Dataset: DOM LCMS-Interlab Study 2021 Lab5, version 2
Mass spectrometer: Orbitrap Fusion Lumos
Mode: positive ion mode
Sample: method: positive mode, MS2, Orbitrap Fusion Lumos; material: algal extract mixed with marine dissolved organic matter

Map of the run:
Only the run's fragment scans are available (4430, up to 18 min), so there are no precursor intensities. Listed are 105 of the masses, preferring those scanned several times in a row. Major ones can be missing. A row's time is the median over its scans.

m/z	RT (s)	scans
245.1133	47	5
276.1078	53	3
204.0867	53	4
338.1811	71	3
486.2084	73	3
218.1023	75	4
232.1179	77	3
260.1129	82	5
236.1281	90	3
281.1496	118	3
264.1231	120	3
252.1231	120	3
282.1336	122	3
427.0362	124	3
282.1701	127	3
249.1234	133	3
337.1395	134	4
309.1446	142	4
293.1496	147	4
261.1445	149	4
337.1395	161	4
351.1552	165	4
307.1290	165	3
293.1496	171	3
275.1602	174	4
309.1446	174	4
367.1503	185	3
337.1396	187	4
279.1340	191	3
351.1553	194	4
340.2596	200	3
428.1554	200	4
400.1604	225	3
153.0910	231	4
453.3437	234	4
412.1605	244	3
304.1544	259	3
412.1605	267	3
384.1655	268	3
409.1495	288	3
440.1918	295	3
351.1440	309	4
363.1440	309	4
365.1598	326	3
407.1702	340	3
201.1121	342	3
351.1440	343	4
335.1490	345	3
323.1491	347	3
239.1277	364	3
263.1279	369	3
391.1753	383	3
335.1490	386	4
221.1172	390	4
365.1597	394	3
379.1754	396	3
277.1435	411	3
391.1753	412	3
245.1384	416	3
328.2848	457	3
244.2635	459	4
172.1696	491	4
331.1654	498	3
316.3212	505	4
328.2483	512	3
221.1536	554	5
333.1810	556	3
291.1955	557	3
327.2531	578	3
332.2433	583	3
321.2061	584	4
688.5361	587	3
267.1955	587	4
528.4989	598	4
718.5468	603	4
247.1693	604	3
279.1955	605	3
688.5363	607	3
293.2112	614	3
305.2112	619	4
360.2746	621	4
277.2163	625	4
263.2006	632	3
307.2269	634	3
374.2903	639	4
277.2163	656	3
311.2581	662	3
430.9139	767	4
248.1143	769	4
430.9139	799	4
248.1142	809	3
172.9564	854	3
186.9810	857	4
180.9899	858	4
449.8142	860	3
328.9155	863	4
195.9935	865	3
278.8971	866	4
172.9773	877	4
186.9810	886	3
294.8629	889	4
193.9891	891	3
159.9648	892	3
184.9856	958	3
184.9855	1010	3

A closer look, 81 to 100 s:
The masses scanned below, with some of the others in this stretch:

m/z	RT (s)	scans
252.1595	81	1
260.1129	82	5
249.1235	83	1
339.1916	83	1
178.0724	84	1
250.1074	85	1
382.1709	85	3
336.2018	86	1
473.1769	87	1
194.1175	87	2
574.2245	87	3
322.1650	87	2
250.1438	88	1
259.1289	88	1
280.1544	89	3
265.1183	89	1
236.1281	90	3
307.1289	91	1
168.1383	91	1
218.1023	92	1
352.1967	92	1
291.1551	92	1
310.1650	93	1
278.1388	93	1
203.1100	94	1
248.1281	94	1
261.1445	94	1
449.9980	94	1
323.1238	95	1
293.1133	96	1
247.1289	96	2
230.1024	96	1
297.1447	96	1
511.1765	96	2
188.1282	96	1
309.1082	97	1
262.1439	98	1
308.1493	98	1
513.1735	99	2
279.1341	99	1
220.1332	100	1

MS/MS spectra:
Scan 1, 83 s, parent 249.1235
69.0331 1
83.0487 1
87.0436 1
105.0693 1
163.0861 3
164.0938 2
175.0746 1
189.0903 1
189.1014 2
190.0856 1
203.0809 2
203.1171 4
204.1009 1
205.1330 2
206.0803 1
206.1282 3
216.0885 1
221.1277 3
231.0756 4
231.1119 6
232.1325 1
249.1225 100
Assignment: Composition C13H17N2O3+; not identified further. (p = 0.92).
Fragment ions:
69.0331 = C4H5O+
83.0487 = C5H7O+
87.0436 = C4H7O2+
105.0693 = C8H9+
163.0861 = C9H11N2O+ loss of C4H6O2
164.0938 = C9H12N2O+•
175.0746 = C11H11O2+ loss of C2H6N2O
189.0903 = C12H13O2+ loss of CH4N2O
189.1014 = C11H13N2O+ loss of C2H4O2
190.0856 = C11H12NO2+ loss of C2H5NO
203.0809 = C11H11N2O2+ loss of C2H6O
203.1171 = C12H15N2O+ loss of CH2O2
204.1009 = C12H14NO2+ loss of CH3NO
205.1330 = C12H17N2O+ loss of CO2
206.0803 = C11H12NO3+ loss of C2H5N
216.0885 = C12H12N2O2+•
221.1277 = C12H17N2O2+ loss of CO
231.1119 = C13H15N2O2+ loss of H2O
249.1225 = precursor
Structure candidates, most likely first:
CC1=C(N2CC2)C(=O)C(CCO)=C(N2CC2)C1=O as [M+H]+ (15%)
Cc1c(CO)c2c(n1C)C(=O)C=C(N(C)C)C2=O as [M+H]+ (8%)
Jenamidine C, CCC=C(CO)C1=CC(=O)N2CCCC(=O)C2(O)N1 as [M+H-H2O]+ (3%)
not listed (74%)

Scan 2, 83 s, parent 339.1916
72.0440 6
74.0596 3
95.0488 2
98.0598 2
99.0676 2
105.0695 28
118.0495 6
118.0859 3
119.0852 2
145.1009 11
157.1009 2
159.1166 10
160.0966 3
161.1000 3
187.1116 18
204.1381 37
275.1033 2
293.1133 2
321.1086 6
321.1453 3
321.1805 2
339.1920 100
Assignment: Best ion formula, uncertain: C17H27N2O5+. This ion alone may not settle the call. (p = 0.54).
Fragment ions:
72.0440 = C3H6NO+
74.0596 = C3H8NO+
95.0488 = C6H7O+
98.0598 = C5H8NO+
105.0695 = C8H9+
118.0495 = C4H8NO3+
118.0859 = C5H12NO2+
119.0852 = C9H11+
145.1009 = C11H13+
157.1009 = C12H13+
159.1166 = C12H15+
160.0966 = C7H14NO3+
187.1116 = C13H15O+
204.1381 = C13H18NO+
321.1805 = C17H25N2O4+ loss of H2O
339.1920 = precursor

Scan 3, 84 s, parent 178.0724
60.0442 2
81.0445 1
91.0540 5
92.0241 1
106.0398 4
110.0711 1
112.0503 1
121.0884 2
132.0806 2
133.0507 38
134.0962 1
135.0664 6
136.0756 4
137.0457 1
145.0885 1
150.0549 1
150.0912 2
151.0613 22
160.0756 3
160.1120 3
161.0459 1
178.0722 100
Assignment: Likely formula C7H7N5O ([M+H]+, ion C7H8N5O+). (p = 0.93).
Fragment ions:
106.0398 = C5H4N3+ loss of C2H4N2O
133.0507 = C6H5N4+ loss of CH3NO
135.0664 = C6H7N4+ loss of HNCO
151.0613 = C6H7N4O+ loss of HCN
178.0722 = precursor

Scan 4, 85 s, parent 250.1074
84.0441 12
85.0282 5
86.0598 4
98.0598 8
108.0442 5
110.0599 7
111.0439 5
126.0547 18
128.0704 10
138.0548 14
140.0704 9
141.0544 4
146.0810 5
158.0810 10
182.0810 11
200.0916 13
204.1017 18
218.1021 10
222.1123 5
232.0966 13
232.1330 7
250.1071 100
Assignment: Composition C13H16NO4+; not identified further. (p = 0.99).
Fragment ions:
84.0441 = C4H6NO+
85.0282 = C4H5O2+
86.0598 = C4H8NO+
98.0598 = C5H8NO+
108.0442 = C6H6NO+
110.0599 = C6H8NO+
111.0439 = C6H7O2+
126.0547 = C6H8NO2+
128.0704 = C6H10NO2+
138.0548 = C7H8NO2+
140.0704 = C7H10NO2+
141.0544 = C7H9O3+
146.0810 = C6H12NO3+
158.0810 = C7H12NO3+ loss of C6H4O
182.0810 = C9H12NO3+ loss of C4H4O
200.0916 = C9H14NO4+ loss of C4H2
204.1017 = C12H14NO2+ loss of CH2O2
222.1123 = C12H16NO3+ loss of CO
232.0966 = C13H14NO3+ loss of H2O
250.1071 = precursor

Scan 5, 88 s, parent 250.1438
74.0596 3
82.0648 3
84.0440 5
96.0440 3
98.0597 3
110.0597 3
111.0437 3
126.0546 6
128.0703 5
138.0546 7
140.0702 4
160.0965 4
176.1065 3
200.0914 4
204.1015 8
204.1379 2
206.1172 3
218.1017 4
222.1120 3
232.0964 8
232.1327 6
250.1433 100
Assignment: Composition C14H20NO3+; not identified further. (p = 0.95).
Fragment ions:
74.0596 = C3H8NO+
82.0648 = C5H8N+
84.0440 = C4H6NO+
96.0440 = C5H6NO+
98.0597 = C5H8NO+
110.0597 = C6H8NO+
111.0437 = C6H7O2+
126.0546 = C6H8NO2+
128.0703 = C6H10NO2+
138.0546 = C7H8NO2+
140.0702 = C7H10NO2+
160.0965 = C7H14NO3+ loss of C7H6
176.1065 = C11H14NO+ loss of C3H6O2
204.1015 = C12H14NO2+ loss of C2H6O
204.1379 = C13H18NO+ loss of CH2O2
206.1172 = C12H16NO2+ loss of C2H4O
222.1120 = C12H16NO3+ loss of C2H4
232.1327 = C14H18NO2+ loss of H2O
250.1433 = precursor

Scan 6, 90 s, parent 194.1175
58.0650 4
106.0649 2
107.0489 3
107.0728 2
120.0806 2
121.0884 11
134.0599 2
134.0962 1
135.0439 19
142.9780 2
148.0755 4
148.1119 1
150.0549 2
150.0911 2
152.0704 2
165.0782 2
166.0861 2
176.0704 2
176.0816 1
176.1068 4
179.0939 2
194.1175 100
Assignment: Composition C11H16NO2+; not identified further. (p = 0.99).
Fragment ions:
58.0650 = C3H8N+
106.0649 = C7H8N+ loss of C4H8O2
107.0489 = C7H7O+ loss of C4H9NO
120.0806 = C8H10N+ loss of C3H6O2
121.0884 = C8H11N+•
134.0599 = C8H8NO+ loss of C3H8O
134.0962 = C9H12N+ loss of C2H4O2
135.0439 = C8H7O2+ loss of C3H9N
148.0755 = C9H10NO+ loss of C2H6O
148.1119 = C10H14N+ loss of CH2O2
150.0549 = C8H8NO2+ loss of C3H8
150.0911 = C9H12NO+ loss of C2H4O
152.0704 = C8H10NO2+ loss of C3H6
165.0782 = C9H11NO2+•
166.0861 = C9H12NO2+ loss of C2H4
176.1068 = C11H14NO+ loss of H2O
194.1175 = precursor

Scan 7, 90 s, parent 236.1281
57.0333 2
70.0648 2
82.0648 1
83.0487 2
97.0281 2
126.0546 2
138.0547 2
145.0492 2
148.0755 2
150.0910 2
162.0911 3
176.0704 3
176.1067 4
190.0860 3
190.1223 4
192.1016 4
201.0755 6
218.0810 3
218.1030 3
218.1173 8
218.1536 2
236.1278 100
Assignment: Composition C13H18NO3+; not identified further. (p = 0.99).
Fragment ions:
57.0333 = C3H5O+
70.0648 = C4H8N+
82.0648 = C5H8N+
83.0487 = C5H7O+
97.0281 = C5H5O2+
126.0546 = C6H8NO2+
138.0547 = C7H8NO2+ loss of C6H10O
148.0755 = C9H10NO+ loss of C4H8O2
150.0910 = C9H12NO+ loss of C4H6O2
162.0911 = C10H12NO+ loss of C3H6O2
176.0704 = C10H10NO2+ loss of C3H8O
176.1067 = C11H14NO+ loss of C2H4O2
190.0860 = C11H12NO2+ loss of C2H6O
190.1223 = C12H16NO+ loss of CH2O2
192.1016 = C11H14NO2+ loss of C2H4O
218.1173 = C13H16NO2+ loss of H2O
236.1278 = precursor

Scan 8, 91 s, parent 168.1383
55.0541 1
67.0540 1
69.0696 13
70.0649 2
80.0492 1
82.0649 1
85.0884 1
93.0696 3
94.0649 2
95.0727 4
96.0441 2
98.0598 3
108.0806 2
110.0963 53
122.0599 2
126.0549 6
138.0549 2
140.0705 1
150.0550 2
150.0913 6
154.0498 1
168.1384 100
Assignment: Likely formula C10H17NO ([M+H]+, ion C10H18NO+). (p = 0.77).
Fragment ions:
69.0696 = C5H9+ loss of C5H9NO
93.0696 = C7H9+ loss of C3H9NO
96.0441 = C5H6NO+ loss of C5H12
98.0598 = C5H8NO+ loss of C5H10
110.0963 = C7H12N+ loss of C3H6O
168.1384 = precursor

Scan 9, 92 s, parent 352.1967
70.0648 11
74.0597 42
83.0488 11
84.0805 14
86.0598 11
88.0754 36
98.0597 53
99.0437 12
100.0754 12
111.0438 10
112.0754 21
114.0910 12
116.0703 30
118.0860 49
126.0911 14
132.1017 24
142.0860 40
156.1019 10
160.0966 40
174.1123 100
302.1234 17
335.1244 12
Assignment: Likely formula C15H29NO8 ([M+H]+, ion C15H30NO8+). (p = 0.96). Likely class: Organooxygen compounds.
Fragment ions:
70.0648 = C4H8N+
74.0597 = C3H8NO+
83.0488 = C5H7O+
84.0805 = C5H10N+
86.0598 = C4H8NO+
88.0754 = C4H10NO+
98.0597 = C5H8NO+
99.0437 = C5H7O2+
100.0754 = C5H10NO+
111.0438 = C6H7O2+
112.0754 = C6H10NO+
114.0910 = C6H12NO+
116.0703 = C5H10NO2+
118.0860 = C5H12NO2+
126.0911 = C7H12NO+
132.1017 = C6H14NO2+
142.0860 = C7H12NO2+
156.1019 = C8H14NO2+
160.0966 = C7H14NO3+
174.1123 = C8H16NO3+

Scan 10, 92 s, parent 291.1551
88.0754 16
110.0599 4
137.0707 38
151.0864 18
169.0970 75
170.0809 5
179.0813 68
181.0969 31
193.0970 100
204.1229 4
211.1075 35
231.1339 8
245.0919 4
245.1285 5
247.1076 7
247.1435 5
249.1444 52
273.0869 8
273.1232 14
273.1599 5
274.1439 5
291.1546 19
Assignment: Likely formula C12H22N2O6 ([M+H]+, ion C12H23N2O6+). (p = 0.96).
Fragment ions:
88.0754 = C4H10NO+
110.0599 = C6H8NO+
137.0707 = C7H9N2O+
151.0864 = C8H11N2O+
169.0970 = C8H13N2O2+
170.0809 = C8H12NO3+
179.0813 = C9H11N2O2+
181.0969 = C9H13N2O2+
193.0970 = C10H13N2O2+
211.1075 = C10H15N2O3+
231.1339 = C10H19N2O4+ loss of C2H4O2
249.1444 = C10H21N2O5+ loss of C2H2O
291.1546 = precursor

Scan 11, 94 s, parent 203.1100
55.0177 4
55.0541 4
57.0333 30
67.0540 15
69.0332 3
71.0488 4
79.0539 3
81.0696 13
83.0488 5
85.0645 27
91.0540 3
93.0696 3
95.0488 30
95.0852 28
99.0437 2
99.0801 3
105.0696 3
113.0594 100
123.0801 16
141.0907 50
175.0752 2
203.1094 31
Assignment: Composition C10H19O2S+; not identified further. (p = 0.92).
Fragment ions:
55.0177 = C3H3O+
55.0541 = C4H7+
57.0333 = C3H5O+
67.0540 = C5H7+
71.0488 = C4H7O+
81.0696 = C6H9+
83.0488 = C5H7O+
85.0645 = C5H9O+
95.0488 = C6H7O+
95.0852 = C7H11+
113.0594 = C6H9O2+ loss of C4H10S
123.0801 = C8H11O+
141.0907 = C8H13O2+ loss of C2H6S
203.1094 = precursor

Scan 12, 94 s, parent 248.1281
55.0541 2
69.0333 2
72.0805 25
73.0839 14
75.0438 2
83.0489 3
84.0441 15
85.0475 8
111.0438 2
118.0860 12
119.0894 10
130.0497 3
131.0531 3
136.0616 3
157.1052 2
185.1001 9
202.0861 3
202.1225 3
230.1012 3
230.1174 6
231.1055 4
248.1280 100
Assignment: Composition C14H18NO3+; not identified further. (p = 0.98).
Fragment ions:
55.0541 = C4H7+
69.0333 = C4H5O+
72.0805 = C4H10N+
75.0438 = C3H7O2+
83.0489 = C5H7O+
84.0441 = C4H6NO+
111.0438 = C6H7O2+
118.0860 = C5H12NO2+
130.0497 = C5H8NO3+
202.0861 = C12H12NO2+ loss of C2H6O
202.1225 = C13H16NO+ loss of CH2O2
230.1174 = C14H16NO2+ loss of H2O
248.1280 = precursor

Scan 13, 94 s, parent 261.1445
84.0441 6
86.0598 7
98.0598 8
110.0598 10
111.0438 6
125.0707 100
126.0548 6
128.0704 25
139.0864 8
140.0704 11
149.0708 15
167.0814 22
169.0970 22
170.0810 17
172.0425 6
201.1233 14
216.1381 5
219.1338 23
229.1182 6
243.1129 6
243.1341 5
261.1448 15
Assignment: Likely formula C11H20N2O5 ([M+H]+, ion C11H21N2O5+). (p = 0.92).
Fragment ions:
84.0441 = C4H6NO+
86.0598 = C4H8NO+
98.0598 = C5H8NO+
110.0598 = C6H8NO+
111.0438 = C6H7O2+
125.0707 = C6H9N2O+
126.0548 = C6H8NO2+
128.0704 = C6H10NO2+
139.0864 = C7H11N2O+
140.0704 = C7H10NO2+
149.0708 = C8H9N2O+
167.0814 = C8H11N2O2+
169.0970 = C8H13N2O2+ loss of C3H8O3
170.0810 = C8H12NO3+ loss of C3H9NO2
201.1233 = C9H17N2O3+ loss of C2H4O2
219.1338 = C9H19N2O4+ loss of C2H2O
229.1182 = C10H17N2O4+ loss of CH4O
243.1341 = C11H19N2O4+ loss of H2O
261.1448 = precursor

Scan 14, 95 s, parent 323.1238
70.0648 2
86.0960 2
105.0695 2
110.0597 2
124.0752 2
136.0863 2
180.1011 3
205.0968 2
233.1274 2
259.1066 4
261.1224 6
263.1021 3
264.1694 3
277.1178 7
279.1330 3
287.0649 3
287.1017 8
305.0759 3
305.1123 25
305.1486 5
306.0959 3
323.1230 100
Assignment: Composition C15H19N2O6+; not identified further. (p = 0.99).
Fragment ions:
70.0648 = C4H8N+
86.0960 = C5H12N+
105.0695 = C8H9+
110.0597 = C6H8NO+
124.0752 = C7H10NO+
180.1011 = C10H14NO2+
205.0968 = C11H13N2O2+
233.1274 = C13H17N2O2+ loss of C2H2O4
259.1066 = C14H15N2O3+ loss of CH2O2 + H2O
261.1224 = C14H17N2O3+ loss of CH2O3
263.1021 = C13H15N2O4+ loss of C2H4O2
277.1178 = C14H17N2O4+ loss of CH2O2
279.1330 = C14H19N2O4+ loss of CO2
287.1017 = C15H15N2O4+ loss of 2 H2O
305.1123 = C15H17N2O5+ loss of H2O
306.0959 = C15H16NO6+ loss of NH3
323.1230 = precursor

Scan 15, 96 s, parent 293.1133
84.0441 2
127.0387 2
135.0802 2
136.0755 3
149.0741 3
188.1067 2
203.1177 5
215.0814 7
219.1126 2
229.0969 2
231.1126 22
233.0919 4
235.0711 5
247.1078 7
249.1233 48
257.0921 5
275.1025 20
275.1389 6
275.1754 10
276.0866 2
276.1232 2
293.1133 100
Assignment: Composition C14H17N2O5+; not identified further. (p = 1.00).
Fragment ions:
84.0441 = C4H6NO+
135.0802 = C9H11O+
136.0755 = C8H10NO+
203.1177 = C12H15N2O+ loss of C2H2O4
215.0814 = C12H11N2O2+ loss of C2H6O3
219.1126 = C12H15N2O2+ loss of C2H2O3
229.0969 = C13H13N2O2+ loss of CH2O2 + H2O
231.1126 = C13H15N2O2+ loss of CH2O3
233.0919 = C12H13N2O3+ loss of C2H4O2
235.0711 = C11H11N2O4+ loss of C3H6O
247.1078 = C13H15N2O3+ loss of CH2O2
249.1233 = C13H17N2O3+ loss of CO2
257.0921 = C14H13N2O3+ loss of 2 H2O
275.1025 = C14H15N2O4+ loss of H2O
276.0866 = C14H14NO5+ loss of NH3
293.1133 = precursor

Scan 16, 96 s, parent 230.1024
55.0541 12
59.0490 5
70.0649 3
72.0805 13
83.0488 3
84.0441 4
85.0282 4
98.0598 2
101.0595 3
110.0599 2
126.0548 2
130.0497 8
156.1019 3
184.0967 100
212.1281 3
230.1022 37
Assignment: Likely formula C10H15NO5 ([M+H]+, ion C10H16NO5+). (p = 0.81).
Fragment ions:
55.0541 = C4H7+
59.0490 = C3H7O+
72.0805 = C4H10N+
84.0441 = C4H6NO+
85.0282 = C4H5O2+
130.0497 = C5H8NO3+
184.0967 = C9H14NO3+ loss of CH2O2
230.1022 = precursor
Structure candidates for C10H15NO5 [M+H]+, most likely first:
CC(C)C(C(=O)O)N1C(=O)CCC1C(=O)O (in silico) (16%)
CC(C)C(C(=O)O)N1CC(C(=O)O)CC1=O (5%)
not listed (79%)

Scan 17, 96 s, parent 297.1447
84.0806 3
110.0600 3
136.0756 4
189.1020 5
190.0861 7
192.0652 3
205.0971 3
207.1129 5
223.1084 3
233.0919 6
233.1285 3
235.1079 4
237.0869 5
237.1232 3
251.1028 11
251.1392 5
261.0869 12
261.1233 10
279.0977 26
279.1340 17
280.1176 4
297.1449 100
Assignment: Best ion formula, uncertain: C14H21N2O5+. This ion alone may not settle the call. (p = 0.86).
Fragment ions:
84.0806 = C5H10N+
110.0600 = C6H8NO+
136.0756 = C8H10NO+
189.1020 = C11H13N2O+
190.0861 = C11H12NO2+
192.0652 = C10H10NO3+
205.0971 = C11H13N2O2+ loss of C3H8O3
207.1129 = C11H15N2O2+ loss of C3H6O3
233.0919 = C12H13N2O3+
233.1285 = C13H17N2O2+ loss of CH2O2 + H2O
235.1079 = C12H15N2O3+ loss of C2H6O2
237.0869 = C11H13N2O4+ loss of C3H8O
237.1232 = C12H17N2O3+ loss of C2H4O2
251.1028 = C12H15N2O4+ loss of C2H6O
251.1392 = C13H19N2O3+ loss of CH2O2
261.1233 = C14H17N2O3+ loss of 2 H2O
279.1340 = C14H19N2O4+ loss of H2O
280.1176 = C14H18NO5+ loss of NH3
297.1449 = precursor

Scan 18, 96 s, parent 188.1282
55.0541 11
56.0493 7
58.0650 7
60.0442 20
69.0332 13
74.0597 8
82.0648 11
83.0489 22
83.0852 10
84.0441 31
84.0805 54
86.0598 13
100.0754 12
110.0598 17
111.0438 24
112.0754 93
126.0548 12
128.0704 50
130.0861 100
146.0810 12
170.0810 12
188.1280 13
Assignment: Likely formula C9H17NO3 ([M+H]+, ion C9H18NO3+). (p = 0.80).
Fragment ions:
55.0541 = C4H7+
56.0493 = C3H6N+
58.0650 = C3H8N+
60.0442 = C2H6NO+
69.0332 = C4H5O+
74.0597 = C3H8NO+
82.0648 = C5H8N+
83.0489 = C5H7O+
83.0852 = C6H11+
84.0441 = C4H6NO+
84.0805 = C5H10N+
86.0598 = C4H8NO+
100.0754 = C5H10NO+ loss of C4H8O2
110.0598 = C6H8NO+
111.0438 = C6H7O2+
112.0754 = C6H10NO+ loss of C3H8O2
126.0548 = C6H8NO2+
128.0704 = C6H10NO2+ loss of C3H8O
130.0861 = C6H12NO2+ loss of C3H6O
146.0810 = C6H12NO3+ loss of C3H6
188.1280 = precursor
Structure candidates for C9H17NO3 [M+H]+, most likely first:
CC(=O)CC(C)NCCCC(=O)O (35%)
CC(=O)CC(C)NC(C)(C)C(=O)O (11%)
not listed (54%)

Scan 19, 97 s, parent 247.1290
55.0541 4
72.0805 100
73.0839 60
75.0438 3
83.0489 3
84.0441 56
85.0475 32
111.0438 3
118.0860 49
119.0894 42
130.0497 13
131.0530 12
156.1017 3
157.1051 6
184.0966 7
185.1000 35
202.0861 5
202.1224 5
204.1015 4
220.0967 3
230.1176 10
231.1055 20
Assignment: Appears at about the same time as scan 16, and the two masses fit one molecule, C10H15NO5, as [M+H]+ there and [M+NH4]+ here. The ion is then C10H19N2O5+.
Fragment ions:
55.0541 = C4H7+
72.0805 = C4H10N+
84.0441 = C4H6NO+
118.0860 = C5H12NO2+
130.0497 = C5H8NO3+
184.0966 = C9H14NO3+ loss of CH5NO2
Structure candidates for C10H18N2O5 [M+H]+, most likely first:
2-amino-5-[[(1S)-1-carboxybutyl]amino]-5-oxopentanoic acid, CCCC(NC(=O)CCC(N)C(=O)O)C(=O)O (29%)
gamma-glutamylvaline, CC(C)C(NC(=O)CCC(N)C(=O)O)C(=O)O (21%)
4-amino-5-[[(1S)-1-carboxybutyl]amino]-5-oxopentanoic acid, CCCC(NC(=O)C(N)CCC(=O)O)C(=O)O (4%)
not listed (46%)

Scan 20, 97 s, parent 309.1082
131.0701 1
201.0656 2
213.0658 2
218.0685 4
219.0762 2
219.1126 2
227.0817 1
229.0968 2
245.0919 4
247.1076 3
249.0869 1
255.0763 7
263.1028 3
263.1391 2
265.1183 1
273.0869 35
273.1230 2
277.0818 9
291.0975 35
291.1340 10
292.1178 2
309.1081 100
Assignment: Likely formula C14H16N2O6 ([M+H]+, ion C14H17N2O6+). (p = 0.86).
Fragment ions:
131.0701 = C6H11O3+
201.0656 = C11H9N2O2+
213.0658 = C12H9N2O2+
218.0685 = C11H10N2O3+•
219.0762 = C11H11N2O3+ loss of C3H6O3
219.1126 = C12H15N2O2+ loss of C2H2O4
229.0968 = C13H13N2O2+ loss of CH4O4
245.0919 = C13H13N2O3+ loss of CH2O2 + H2O
247.1076 = C13H15N2O3+ loss of CH2O3
255.0763 = C14H11N2O3+ loss of 3 H2O
263.1028 = C13H15N2O4+ loss of CH2O2
273.0869 = C14H13N2O4+ loss of 2 H2O
277.0818 = C13H13N2O5+ loss of CH4O
291.0975 = C14H15N2O5+ loss of H2O
309.1081 = precursor

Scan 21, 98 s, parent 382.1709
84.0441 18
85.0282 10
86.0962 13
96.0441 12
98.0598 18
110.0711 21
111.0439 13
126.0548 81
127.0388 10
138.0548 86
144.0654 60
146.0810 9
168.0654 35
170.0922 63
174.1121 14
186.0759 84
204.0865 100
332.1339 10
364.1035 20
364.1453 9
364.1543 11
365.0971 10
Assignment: Likely formula C15H27NO10 ([M+H]+, ion C15H28NO10+). (p = 0.93).
Fragment ions:
84.0441 = C4H6NO+
85.0282 = C4H5O2+
86.0962 = C5H12N+
96.0441 = C5H6NO+
98.0598 = C5H8NO+
111.0439 = C6H7O2+
126.0548 = C6H8NO2+
127.0388 = C6H7O3+
138.0548 = C7H8NO2+
144.0654 = C6H10NO3+
146.0810 = C6H12NO3+
168.0654 = C8H10NO3+
174.1121 = C8H16NO3+
186.0759 = C8H12NO4+
204.0865 = C8H14NO5+
332.1339 = C14H22NO8+
Structure candidates for C15H27NO10 [M+H]+, most likely first:
alpha-Fucp-(1->3)-GlcpNAcOMe, COC1OC(CO)C(O)C(OC2OC(C)C(O)C(O)C2O)C1NC(C)=O (13%)
COC1OC(CO)C(OC2OC(C)C(O)C(O)C2O)C(O)C1NC(C)=O (4%)
COC1OC(COC2OC(C)C(O)C(O)C2O)C(O)C(O)C1NC(C)=O (3%)
not listed (80%)

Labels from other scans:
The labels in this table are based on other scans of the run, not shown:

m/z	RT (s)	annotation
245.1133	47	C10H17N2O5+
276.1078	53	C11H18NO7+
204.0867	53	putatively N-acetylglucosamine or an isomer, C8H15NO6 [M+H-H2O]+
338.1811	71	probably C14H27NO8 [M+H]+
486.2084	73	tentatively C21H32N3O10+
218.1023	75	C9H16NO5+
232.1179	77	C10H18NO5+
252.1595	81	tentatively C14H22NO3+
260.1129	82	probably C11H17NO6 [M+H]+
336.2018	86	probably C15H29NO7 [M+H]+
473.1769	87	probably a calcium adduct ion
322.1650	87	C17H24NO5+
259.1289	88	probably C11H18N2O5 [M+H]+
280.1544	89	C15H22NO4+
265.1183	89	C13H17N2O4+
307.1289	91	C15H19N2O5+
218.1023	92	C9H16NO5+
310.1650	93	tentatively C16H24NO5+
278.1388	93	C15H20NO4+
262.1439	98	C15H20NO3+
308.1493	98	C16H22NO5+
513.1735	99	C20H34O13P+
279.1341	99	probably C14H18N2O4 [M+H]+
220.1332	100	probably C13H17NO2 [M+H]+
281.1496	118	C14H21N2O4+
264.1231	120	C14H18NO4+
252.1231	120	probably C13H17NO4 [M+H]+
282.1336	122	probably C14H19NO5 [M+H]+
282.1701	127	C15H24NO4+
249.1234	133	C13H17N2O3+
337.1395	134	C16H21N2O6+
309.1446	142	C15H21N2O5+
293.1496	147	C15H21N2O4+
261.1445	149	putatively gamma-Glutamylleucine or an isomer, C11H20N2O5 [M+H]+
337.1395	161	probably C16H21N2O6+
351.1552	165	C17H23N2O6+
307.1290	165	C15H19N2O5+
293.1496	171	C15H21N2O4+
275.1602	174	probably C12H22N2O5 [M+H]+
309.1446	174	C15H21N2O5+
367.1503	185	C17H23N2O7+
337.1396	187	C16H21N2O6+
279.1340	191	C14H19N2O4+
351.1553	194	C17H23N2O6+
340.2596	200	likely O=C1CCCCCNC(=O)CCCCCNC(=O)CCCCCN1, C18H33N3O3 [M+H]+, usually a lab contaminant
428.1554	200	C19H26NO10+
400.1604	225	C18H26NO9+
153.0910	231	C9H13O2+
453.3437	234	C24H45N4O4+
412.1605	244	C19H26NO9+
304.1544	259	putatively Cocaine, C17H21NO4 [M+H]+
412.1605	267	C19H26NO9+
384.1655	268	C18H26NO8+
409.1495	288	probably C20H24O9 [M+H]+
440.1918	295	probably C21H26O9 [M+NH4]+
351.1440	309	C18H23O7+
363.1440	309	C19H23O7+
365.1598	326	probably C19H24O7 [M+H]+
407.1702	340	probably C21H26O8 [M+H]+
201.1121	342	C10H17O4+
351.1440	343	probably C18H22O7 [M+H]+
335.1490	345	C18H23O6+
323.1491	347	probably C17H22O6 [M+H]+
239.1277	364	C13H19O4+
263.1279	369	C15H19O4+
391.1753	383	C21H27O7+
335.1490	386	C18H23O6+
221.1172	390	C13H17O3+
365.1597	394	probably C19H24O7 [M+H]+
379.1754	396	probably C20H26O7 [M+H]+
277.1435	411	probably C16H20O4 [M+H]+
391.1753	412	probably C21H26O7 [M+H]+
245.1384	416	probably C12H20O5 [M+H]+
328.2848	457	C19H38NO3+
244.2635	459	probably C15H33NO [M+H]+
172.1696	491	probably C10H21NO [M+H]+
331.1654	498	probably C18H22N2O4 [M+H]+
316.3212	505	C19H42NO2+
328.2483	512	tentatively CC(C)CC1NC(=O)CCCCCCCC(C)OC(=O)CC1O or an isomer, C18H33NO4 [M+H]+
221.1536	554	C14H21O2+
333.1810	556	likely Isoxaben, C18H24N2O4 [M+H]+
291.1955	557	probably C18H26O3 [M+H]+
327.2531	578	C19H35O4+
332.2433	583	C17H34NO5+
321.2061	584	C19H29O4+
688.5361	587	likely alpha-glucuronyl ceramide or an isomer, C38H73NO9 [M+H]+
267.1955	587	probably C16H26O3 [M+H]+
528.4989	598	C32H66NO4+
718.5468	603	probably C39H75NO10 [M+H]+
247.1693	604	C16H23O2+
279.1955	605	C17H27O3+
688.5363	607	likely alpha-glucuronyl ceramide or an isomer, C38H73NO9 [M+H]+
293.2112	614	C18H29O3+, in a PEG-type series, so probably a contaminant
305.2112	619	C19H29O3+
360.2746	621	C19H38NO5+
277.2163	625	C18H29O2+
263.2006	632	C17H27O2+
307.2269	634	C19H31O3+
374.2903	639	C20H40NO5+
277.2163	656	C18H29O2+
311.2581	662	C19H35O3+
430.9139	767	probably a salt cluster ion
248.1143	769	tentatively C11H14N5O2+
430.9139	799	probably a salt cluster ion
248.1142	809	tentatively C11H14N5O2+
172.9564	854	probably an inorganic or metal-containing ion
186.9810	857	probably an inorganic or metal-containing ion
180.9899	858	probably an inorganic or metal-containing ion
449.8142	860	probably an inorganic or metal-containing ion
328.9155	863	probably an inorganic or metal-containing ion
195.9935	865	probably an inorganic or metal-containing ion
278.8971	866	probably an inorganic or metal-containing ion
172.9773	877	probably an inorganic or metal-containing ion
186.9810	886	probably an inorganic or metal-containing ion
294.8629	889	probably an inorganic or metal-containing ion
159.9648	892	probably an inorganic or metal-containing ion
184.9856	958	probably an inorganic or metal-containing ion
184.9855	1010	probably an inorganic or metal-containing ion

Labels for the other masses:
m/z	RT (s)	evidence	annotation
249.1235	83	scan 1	C13H17N2O3+
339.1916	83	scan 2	tentatively C17H27N2O5+
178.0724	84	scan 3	probably C7H7N5O [M+H]+
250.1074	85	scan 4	C13H16NO4+
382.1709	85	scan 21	probably C15H27NO10 [M+H]+
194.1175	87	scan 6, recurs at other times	C11H16NO2+ (perhaps background, or a peak's tail)
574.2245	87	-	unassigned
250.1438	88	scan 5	C14H20NO3+
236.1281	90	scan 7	C13H18NO3+
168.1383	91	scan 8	probably C10H17NO [M+H]+
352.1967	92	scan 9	probably C15H29NO8 [M+H]+
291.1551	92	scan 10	probably C12H22N2O6 [M+H]+
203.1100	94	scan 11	C10H19O2S+
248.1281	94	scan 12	C14H18NO3+
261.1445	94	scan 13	probably C11H20N2O5 [M+H]+
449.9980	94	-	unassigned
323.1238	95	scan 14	C15H19N2O6+
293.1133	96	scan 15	C14H17N2O5+
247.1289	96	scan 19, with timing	probably [M+NH4]+ of the molecule that gives 230.1024 (C10H15NO5)
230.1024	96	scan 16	probably C10H15NO5 [M+H]+
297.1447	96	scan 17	tentatively C14H21N2O5+
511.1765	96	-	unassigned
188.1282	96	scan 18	probably C9H17NO3 [M+H]+
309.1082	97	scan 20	probably C14H16N2O6 [M+H]+
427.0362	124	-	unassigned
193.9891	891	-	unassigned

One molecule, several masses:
- At 96 s, 2 masses probably come from one molecule, C10H15NO5: 230.1024 [M+H]+ and 247.1289 [M+NH4]+.